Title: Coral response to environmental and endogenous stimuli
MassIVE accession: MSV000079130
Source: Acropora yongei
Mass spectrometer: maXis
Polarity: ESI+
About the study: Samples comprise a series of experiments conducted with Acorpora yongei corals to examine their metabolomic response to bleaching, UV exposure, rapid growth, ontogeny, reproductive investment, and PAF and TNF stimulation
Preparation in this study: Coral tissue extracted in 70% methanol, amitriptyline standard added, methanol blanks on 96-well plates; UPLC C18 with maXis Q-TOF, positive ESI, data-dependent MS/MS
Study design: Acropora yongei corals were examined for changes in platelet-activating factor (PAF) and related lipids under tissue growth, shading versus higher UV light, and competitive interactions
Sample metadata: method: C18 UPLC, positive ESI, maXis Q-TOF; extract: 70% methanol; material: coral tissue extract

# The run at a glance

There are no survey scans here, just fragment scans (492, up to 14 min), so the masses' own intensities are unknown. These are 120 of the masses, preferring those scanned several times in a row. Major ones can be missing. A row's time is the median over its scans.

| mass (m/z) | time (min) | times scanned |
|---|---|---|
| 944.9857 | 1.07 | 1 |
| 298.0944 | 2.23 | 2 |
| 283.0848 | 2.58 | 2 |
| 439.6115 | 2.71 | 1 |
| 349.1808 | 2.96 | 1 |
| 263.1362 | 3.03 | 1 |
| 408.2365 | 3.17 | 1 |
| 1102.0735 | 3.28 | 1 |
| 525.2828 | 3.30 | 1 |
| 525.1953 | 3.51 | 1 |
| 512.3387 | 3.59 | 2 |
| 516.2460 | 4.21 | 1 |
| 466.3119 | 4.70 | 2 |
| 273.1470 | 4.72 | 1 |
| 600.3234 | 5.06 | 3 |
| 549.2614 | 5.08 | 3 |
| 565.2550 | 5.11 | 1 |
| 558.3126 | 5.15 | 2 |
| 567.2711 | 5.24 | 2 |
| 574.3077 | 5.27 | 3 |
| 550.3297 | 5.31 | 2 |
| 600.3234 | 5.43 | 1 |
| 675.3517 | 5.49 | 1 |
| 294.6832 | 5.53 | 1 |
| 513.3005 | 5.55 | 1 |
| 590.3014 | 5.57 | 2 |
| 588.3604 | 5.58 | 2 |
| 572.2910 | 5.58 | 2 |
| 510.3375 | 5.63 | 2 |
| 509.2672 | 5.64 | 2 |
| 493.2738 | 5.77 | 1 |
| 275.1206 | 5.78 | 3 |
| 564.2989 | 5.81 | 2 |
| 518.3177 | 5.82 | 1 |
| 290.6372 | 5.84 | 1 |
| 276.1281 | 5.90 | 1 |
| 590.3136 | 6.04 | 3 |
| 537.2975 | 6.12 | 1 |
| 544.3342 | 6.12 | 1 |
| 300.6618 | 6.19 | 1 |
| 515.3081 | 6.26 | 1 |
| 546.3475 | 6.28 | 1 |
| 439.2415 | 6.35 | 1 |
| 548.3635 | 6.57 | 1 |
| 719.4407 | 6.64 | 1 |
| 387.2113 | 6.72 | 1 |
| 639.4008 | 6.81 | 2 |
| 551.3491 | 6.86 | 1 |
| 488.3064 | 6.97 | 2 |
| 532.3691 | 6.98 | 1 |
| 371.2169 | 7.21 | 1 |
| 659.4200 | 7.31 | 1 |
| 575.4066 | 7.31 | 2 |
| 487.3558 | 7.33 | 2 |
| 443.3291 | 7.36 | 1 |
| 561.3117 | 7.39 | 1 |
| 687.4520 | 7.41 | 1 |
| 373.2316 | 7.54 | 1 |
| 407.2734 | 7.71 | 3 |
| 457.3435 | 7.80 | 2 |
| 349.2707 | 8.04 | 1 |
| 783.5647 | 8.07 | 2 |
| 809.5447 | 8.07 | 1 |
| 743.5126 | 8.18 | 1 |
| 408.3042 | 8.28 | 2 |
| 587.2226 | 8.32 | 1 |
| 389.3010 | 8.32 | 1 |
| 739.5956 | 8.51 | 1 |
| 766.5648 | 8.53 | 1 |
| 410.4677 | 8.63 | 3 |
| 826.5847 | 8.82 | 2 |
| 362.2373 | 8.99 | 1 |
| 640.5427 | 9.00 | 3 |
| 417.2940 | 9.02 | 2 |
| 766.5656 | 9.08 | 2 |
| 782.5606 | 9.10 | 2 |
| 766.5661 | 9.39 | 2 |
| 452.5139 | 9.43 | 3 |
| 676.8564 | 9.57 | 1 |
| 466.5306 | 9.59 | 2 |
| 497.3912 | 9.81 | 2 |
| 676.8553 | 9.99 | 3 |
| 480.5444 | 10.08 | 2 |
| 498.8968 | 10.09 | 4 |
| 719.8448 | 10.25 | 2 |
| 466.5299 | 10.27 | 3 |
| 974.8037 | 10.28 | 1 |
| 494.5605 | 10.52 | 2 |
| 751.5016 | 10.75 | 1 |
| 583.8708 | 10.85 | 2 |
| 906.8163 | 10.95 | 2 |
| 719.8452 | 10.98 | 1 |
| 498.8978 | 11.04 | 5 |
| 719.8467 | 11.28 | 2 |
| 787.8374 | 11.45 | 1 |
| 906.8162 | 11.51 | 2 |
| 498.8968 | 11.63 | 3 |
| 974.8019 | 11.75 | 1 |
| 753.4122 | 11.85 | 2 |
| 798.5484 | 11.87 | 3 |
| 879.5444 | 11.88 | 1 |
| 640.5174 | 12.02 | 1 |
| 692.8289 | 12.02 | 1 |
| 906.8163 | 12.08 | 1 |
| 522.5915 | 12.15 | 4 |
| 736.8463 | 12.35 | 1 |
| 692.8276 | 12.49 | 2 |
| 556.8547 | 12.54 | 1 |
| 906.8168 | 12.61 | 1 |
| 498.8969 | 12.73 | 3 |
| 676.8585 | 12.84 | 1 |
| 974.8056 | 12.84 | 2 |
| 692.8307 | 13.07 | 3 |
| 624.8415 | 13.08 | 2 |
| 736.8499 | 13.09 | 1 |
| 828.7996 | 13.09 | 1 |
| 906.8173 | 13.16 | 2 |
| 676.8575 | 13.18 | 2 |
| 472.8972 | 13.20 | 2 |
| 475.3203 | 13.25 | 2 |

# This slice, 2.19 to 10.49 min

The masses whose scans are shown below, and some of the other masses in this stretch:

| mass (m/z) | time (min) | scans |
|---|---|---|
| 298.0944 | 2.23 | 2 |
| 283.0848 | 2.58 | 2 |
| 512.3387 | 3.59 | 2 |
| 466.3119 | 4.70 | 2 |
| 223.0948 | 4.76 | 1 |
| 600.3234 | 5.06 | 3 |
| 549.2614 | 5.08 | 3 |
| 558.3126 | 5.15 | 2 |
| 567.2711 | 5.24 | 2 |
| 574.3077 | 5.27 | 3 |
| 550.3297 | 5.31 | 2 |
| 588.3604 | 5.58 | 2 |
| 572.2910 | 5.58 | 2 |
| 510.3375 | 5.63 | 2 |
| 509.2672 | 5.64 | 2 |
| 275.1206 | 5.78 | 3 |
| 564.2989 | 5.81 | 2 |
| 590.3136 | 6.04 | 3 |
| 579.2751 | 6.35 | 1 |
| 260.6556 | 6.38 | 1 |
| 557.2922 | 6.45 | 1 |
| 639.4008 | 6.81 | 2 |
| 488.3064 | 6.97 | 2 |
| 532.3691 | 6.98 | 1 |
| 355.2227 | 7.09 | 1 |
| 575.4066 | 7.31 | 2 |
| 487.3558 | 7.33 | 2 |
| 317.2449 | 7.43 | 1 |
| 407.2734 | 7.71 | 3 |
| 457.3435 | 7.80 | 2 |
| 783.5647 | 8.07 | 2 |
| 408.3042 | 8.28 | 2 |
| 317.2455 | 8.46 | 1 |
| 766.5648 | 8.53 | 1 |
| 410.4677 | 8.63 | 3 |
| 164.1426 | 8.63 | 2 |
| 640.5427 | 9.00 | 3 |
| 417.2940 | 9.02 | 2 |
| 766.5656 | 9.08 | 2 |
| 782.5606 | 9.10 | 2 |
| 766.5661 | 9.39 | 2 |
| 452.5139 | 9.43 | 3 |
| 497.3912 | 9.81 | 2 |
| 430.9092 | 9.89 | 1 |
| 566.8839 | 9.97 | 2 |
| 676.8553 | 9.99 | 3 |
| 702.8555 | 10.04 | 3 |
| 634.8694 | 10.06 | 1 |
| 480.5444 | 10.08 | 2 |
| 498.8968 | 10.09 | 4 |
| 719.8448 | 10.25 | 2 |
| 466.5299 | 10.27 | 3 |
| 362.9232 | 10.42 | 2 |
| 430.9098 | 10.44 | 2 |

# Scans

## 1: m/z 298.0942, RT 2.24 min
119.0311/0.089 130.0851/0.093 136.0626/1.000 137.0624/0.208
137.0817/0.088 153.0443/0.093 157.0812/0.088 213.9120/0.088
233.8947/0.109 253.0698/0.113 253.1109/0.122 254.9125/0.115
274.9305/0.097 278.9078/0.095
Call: Best ion formula, uncertain: C11H16N5O3S+. (p = 0.68).
Ranked candidates for C11H15N5O3S [M+H]+:
10% 5'-methylthioadenosine, CSCC1OC(n2cnc3c(N)ncnc32)C(O)C1O
4% CSC1C(O)C(CO)OC1n1cnc2c(N)ncnc21
86% other
Fragment ions:
130.0851 = C6H12NO2+
136.0626 = C5H6N5+
137.0624 = C5H13O2S+
137.0817 = C6H9N4+
157.0812 = C7H13N2S+

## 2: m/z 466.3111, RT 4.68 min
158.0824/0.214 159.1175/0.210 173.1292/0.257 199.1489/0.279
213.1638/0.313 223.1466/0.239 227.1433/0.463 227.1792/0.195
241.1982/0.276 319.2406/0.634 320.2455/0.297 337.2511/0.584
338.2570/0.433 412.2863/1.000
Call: Tentatively glycocholic acid, CC(CCC(=O)NCC(=O)O)C1CCC2C3C(O)CC4CC(O)CCC4(C)C3CC(O)C12C or a related isomer (C26H43NO6, [M+H]+). (p = 0.69).
Ranked candidates for C26H43NO6 [M+H]+:
10% glycocholic acid, CC(CCC(=O)NCC(=O)O)C1CCC2C3C(O)CC4CC(O)CCC4(C)C3CC(O)C12C
4% glycohyocholic acid, CC(CCC(=O)NCC(=O)O)C1CCC2C3C(O)C(O)C4CC(O)CCC4(C)C3CCC12C
86% other
Fragment ions:
158.0824 = C7H12NO3+
159.1175 = C12H15+
199.1489 = C15H19+
213.1638 = C16H21+
223.1466 = C17H19+
227.1433 = C16H19O+
227.1792 = C17H23+
319.2406 = C24H31+
337.2511 = C24H33O+
338.2570 = C16H36NO6+
412.2863 = C26H38NO3+ (3 H2O lost)

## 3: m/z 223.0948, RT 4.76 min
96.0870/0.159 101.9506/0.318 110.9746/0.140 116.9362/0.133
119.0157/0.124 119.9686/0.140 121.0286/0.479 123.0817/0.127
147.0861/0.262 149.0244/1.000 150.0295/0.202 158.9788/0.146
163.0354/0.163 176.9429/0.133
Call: Ion C12H15O4+, likely [M+H]+ of C12H14O4; structure open. Much of the strong signal is not assigned to this ion.

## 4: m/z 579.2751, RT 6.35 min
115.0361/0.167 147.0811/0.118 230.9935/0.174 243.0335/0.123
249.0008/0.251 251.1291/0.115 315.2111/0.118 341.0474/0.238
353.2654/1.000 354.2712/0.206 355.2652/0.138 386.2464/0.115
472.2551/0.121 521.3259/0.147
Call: Best ion formula, uncertain: C28H45NaO9P+. This ion alone may not settle the call. (p = 0.58).
Fragment ions:
115.0361 = C3H8NaO3+
147.0811 = C10H11O+
251.1291 = C14H19O4+
355.2652 = C24H35O2+

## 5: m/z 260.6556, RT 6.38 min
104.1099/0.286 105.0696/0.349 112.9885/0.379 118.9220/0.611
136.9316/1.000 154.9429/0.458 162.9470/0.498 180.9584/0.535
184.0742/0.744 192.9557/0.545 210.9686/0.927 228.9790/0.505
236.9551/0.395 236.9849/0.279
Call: Reads as inorganic or metal-containing ion. This scan alone may not settle the call. (p = 0.65)

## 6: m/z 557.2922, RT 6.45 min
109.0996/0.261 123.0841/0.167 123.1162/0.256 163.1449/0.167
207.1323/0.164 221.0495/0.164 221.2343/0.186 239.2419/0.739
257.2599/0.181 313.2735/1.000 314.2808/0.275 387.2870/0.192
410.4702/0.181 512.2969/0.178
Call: Best ion formula, uncertain: C28H46O9P+. This ion alone may not settle the call.

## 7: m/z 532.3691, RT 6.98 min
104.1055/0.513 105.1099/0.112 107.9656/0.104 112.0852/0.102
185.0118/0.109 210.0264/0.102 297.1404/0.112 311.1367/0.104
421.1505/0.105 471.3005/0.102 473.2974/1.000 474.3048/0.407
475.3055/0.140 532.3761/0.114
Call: A weak lead: LPC O-18:0, C26H56NO6P, [M+Na]+. (p = 0.58).
Fragment ions:
104.1055 = C5H14NO+
473.2974 = C23H47NaO6P+ (C3H9N lost)
532.3761 = C26H56NNaO6P+ (precursor)

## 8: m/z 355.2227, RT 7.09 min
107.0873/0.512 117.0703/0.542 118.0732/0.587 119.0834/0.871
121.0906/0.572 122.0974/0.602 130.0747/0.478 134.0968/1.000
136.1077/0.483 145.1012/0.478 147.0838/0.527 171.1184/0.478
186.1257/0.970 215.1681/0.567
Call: Ion C22H28FN2O+, likely [M+H]+ of C22H27FN2O; structure open. This scan alone may not settle the call. (p = 0.77).
Ranked candidates for C22H27FN2O [M+H]+:
34% CCC(=O)N(c1ccc(F)cc1)C1CCN(CCc2ccccc2)CC1
3% CCC(=O)N(c1ccccc1F)C1CCN(CCc2ccccc2)CC1
63% other
Fragment ions:
186.1257 = C13H16N+

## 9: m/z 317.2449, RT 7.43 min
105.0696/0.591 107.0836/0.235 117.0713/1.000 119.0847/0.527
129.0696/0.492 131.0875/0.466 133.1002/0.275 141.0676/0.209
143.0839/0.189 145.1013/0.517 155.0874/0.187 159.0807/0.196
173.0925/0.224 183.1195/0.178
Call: Best ion formula, uncertain: C21H33O2+. (p = 0.86).
Ranked candidates for C21H32O2 [M+H]+:
25% Norboletone, CCC1(O)CCC2C3CCC4=CC(=O)CCC4C3CCC21CC
75% other
Fragment ions:
105.0696 = C8H9+
107.0836 = C8H11+
117.0713 = C9H9+
119.0847 = C9H11+
129.0696 = C10H9+
133.1002 = C10H13+
143.0839 = C11H11+
145.1013 = C11H13+
159.0807 = C11H11O+

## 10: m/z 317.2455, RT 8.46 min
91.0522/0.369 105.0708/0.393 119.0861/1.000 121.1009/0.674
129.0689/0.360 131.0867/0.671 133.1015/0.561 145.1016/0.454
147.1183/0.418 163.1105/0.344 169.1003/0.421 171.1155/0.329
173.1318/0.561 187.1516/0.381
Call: A weak lead: FA 21:5, C21H32O2, [M+H]+. (p = 0.55).
Fragment ions:
105.0708 = C8H9+
119.0861 = C9H11+
121.1009 = C9H13+
129.0689 = C10H9+
131.0867 = C10H11+
133.1015 = C10H13+
145.1016 = C11H13+
147.1183 = C11H15+
163.1105 = C11H15O+
169.1003 = C13H13+
171.1155 = C13H15+
173.1318 = C13H17+

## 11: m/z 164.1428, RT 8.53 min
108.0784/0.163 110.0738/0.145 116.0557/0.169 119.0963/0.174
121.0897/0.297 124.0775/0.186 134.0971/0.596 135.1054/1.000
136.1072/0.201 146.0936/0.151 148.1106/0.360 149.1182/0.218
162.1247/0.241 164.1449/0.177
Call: Ion C11H18N+, likely [M+H]+ of C11H17N; structure open. This scan alone may not settle the call. (p = 0.79).
Fragment ions:
134.0971 = C9H12N+ (C2H6 lost)
148.1106 = C10H14N+ (CH4 lost)
164.1449 = C11H18N+ (precursor)

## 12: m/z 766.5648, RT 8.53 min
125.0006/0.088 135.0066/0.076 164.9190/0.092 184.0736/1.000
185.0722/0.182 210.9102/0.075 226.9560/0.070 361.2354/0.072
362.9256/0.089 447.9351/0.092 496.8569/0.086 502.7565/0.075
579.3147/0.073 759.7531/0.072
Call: A weak lead: PC 32:0;O2, C40H80NO10P, [M+H]+. This scan alone may not settle the call. (p = 0.69).
Fragment ions:
125.0006 = C2H6O4P+
226.9560 = C4H4O9P+
361.2354 = C22H33O4+

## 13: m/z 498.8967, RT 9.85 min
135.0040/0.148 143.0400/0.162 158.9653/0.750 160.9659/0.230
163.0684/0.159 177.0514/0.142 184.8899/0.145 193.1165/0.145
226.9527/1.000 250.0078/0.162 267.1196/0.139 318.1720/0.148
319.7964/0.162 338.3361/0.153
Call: Reads as salt cluster ion. This scan alone may not settle the call. (p = 0.71)

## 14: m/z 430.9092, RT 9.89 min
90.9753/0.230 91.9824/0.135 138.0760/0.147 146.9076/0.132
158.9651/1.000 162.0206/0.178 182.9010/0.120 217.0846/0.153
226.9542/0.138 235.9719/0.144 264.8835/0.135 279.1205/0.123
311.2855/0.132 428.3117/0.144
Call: Reads as inorganic or metal-containing ion. This scan alone may not settle the call. (p = 0.74)

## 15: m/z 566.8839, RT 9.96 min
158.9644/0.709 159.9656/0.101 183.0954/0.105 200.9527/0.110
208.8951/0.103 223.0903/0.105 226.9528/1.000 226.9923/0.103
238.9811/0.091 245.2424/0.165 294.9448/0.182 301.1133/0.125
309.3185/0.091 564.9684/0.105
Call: Reads as salt cluster ion. This scan alone may not settle the call. (p = 0.73)

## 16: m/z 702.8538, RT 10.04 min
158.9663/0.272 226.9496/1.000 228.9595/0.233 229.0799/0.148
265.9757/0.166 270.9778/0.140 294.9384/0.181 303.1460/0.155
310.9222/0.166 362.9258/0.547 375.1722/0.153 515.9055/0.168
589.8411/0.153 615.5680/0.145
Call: Reads as salt cluster ion (C7H14O21P2Na9+). This scan alone may not settle the call. (p = 0.75)

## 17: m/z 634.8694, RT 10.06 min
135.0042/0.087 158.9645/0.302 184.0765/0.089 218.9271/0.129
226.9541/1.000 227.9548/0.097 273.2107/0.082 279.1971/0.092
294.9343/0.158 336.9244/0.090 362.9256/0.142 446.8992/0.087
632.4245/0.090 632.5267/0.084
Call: Reads as inorganic or metal-containing ion. This scan alone may not settle the call. (p = 0.75)

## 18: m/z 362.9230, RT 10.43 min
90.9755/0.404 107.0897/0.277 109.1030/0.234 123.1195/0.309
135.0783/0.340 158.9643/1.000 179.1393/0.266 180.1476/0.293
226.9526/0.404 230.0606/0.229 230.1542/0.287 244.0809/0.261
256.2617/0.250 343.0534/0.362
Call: Reads as salt cluster ion. This scan alone may not settle the call. (p = 0.75)

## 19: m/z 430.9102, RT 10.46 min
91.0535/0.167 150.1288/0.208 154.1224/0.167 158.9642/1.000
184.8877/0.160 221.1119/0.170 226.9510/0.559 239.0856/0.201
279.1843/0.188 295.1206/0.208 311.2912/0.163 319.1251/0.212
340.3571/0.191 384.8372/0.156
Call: Reads as salt cluster ion. This scan alone may not settle the call. (p = 0.73)

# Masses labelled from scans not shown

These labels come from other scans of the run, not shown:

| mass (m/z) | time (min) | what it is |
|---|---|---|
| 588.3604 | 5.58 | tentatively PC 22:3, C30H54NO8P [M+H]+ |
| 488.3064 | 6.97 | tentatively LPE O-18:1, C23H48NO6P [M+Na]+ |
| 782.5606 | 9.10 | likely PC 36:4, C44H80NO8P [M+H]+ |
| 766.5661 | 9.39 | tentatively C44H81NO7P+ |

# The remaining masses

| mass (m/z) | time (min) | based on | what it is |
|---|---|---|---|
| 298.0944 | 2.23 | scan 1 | tentatively C11H16N5O3S+ |
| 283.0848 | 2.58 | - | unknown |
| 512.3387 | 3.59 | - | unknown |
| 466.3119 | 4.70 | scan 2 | tentatively glycocholic acid or an isomer, C26H43NO6 [M+H]+ |
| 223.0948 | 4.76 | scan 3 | probably C12H14O4 [M+H]+ (the spectrum may be mixed) |
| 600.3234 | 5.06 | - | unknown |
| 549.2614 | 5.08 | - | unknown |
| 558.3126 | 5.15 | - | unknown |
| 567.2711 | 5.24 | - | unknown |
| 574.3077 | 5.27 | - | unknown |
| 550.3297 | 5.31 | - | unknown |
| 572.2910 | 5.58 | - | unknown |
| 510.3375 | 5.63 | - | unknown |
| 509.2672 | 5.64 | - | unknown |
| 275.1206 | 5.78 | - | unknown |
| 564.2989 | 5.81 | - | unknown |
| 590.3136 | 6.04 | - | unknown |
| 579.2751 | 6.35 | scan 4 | tentatively C28H45NaO9P+ |
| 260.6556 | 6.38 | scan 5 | probably an inorganic or metal-containing ion |
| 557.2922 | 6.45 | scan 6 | tentatively C28H46O9P+ |
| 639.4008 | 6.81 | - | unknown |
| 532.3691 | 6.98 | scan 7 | tentatively LPC O-18:0, C26H56NO6P [M+Na]+ |
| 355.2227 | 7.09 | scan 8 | probably C22H27FN2O [M+H]+ |
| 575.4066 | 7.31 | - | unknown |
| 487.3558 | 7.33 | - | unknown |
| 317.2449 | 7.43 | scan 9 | tentatively C21H33O2+ |
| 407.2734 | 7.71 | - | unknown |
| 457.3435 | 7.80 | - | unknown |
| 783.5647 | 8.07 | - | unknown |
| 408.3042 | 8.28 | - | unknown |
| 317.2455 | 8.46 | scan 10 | tentatively FA 21:5, C21H32O2 [M+H]+ |
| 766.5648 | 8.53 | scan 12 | tentatively PC 32:0;O2, C40H80NO10P [M+H]+ |
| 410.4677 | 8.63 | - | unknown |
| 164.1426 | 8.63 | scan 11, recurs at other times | probably C11H17N [M+H]+ (perhaps background, or a peak's tail) |
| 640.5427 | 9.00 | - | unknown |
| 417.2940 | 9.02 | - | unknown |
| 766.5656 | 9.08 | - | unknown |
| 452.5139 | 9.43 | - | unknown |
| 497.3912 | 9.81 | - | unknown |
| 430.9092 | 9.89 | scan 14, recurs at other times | probably an inorganic or metal-containing ion (perhaps background, or a peak's tail) |
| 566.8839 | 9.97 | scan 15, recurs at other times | probably a salt cluster ion (perhaps background, or a peak's tail) |
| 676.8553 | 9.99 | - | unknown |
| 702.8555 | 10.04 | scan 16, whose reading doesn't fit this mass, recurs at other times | unknown (perhaps background, or a peak's tail) |
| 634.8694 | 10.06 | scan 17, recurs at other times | probably an inorganic or metal-containing ion (perhaps background, or a peak's tail) |
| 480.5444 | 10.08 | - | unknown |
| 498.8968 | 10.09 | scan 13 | probably a salt cluster ion |
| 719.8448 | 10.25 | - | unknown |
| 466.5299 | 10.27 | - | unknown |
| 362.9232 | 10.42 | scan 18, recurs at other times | probably a salt cluster ion (perhaps background, or a peak's tail) |
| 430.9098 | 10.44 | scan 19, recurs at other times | probably a salt cluster ion (perhaps background, or a peak's tail) |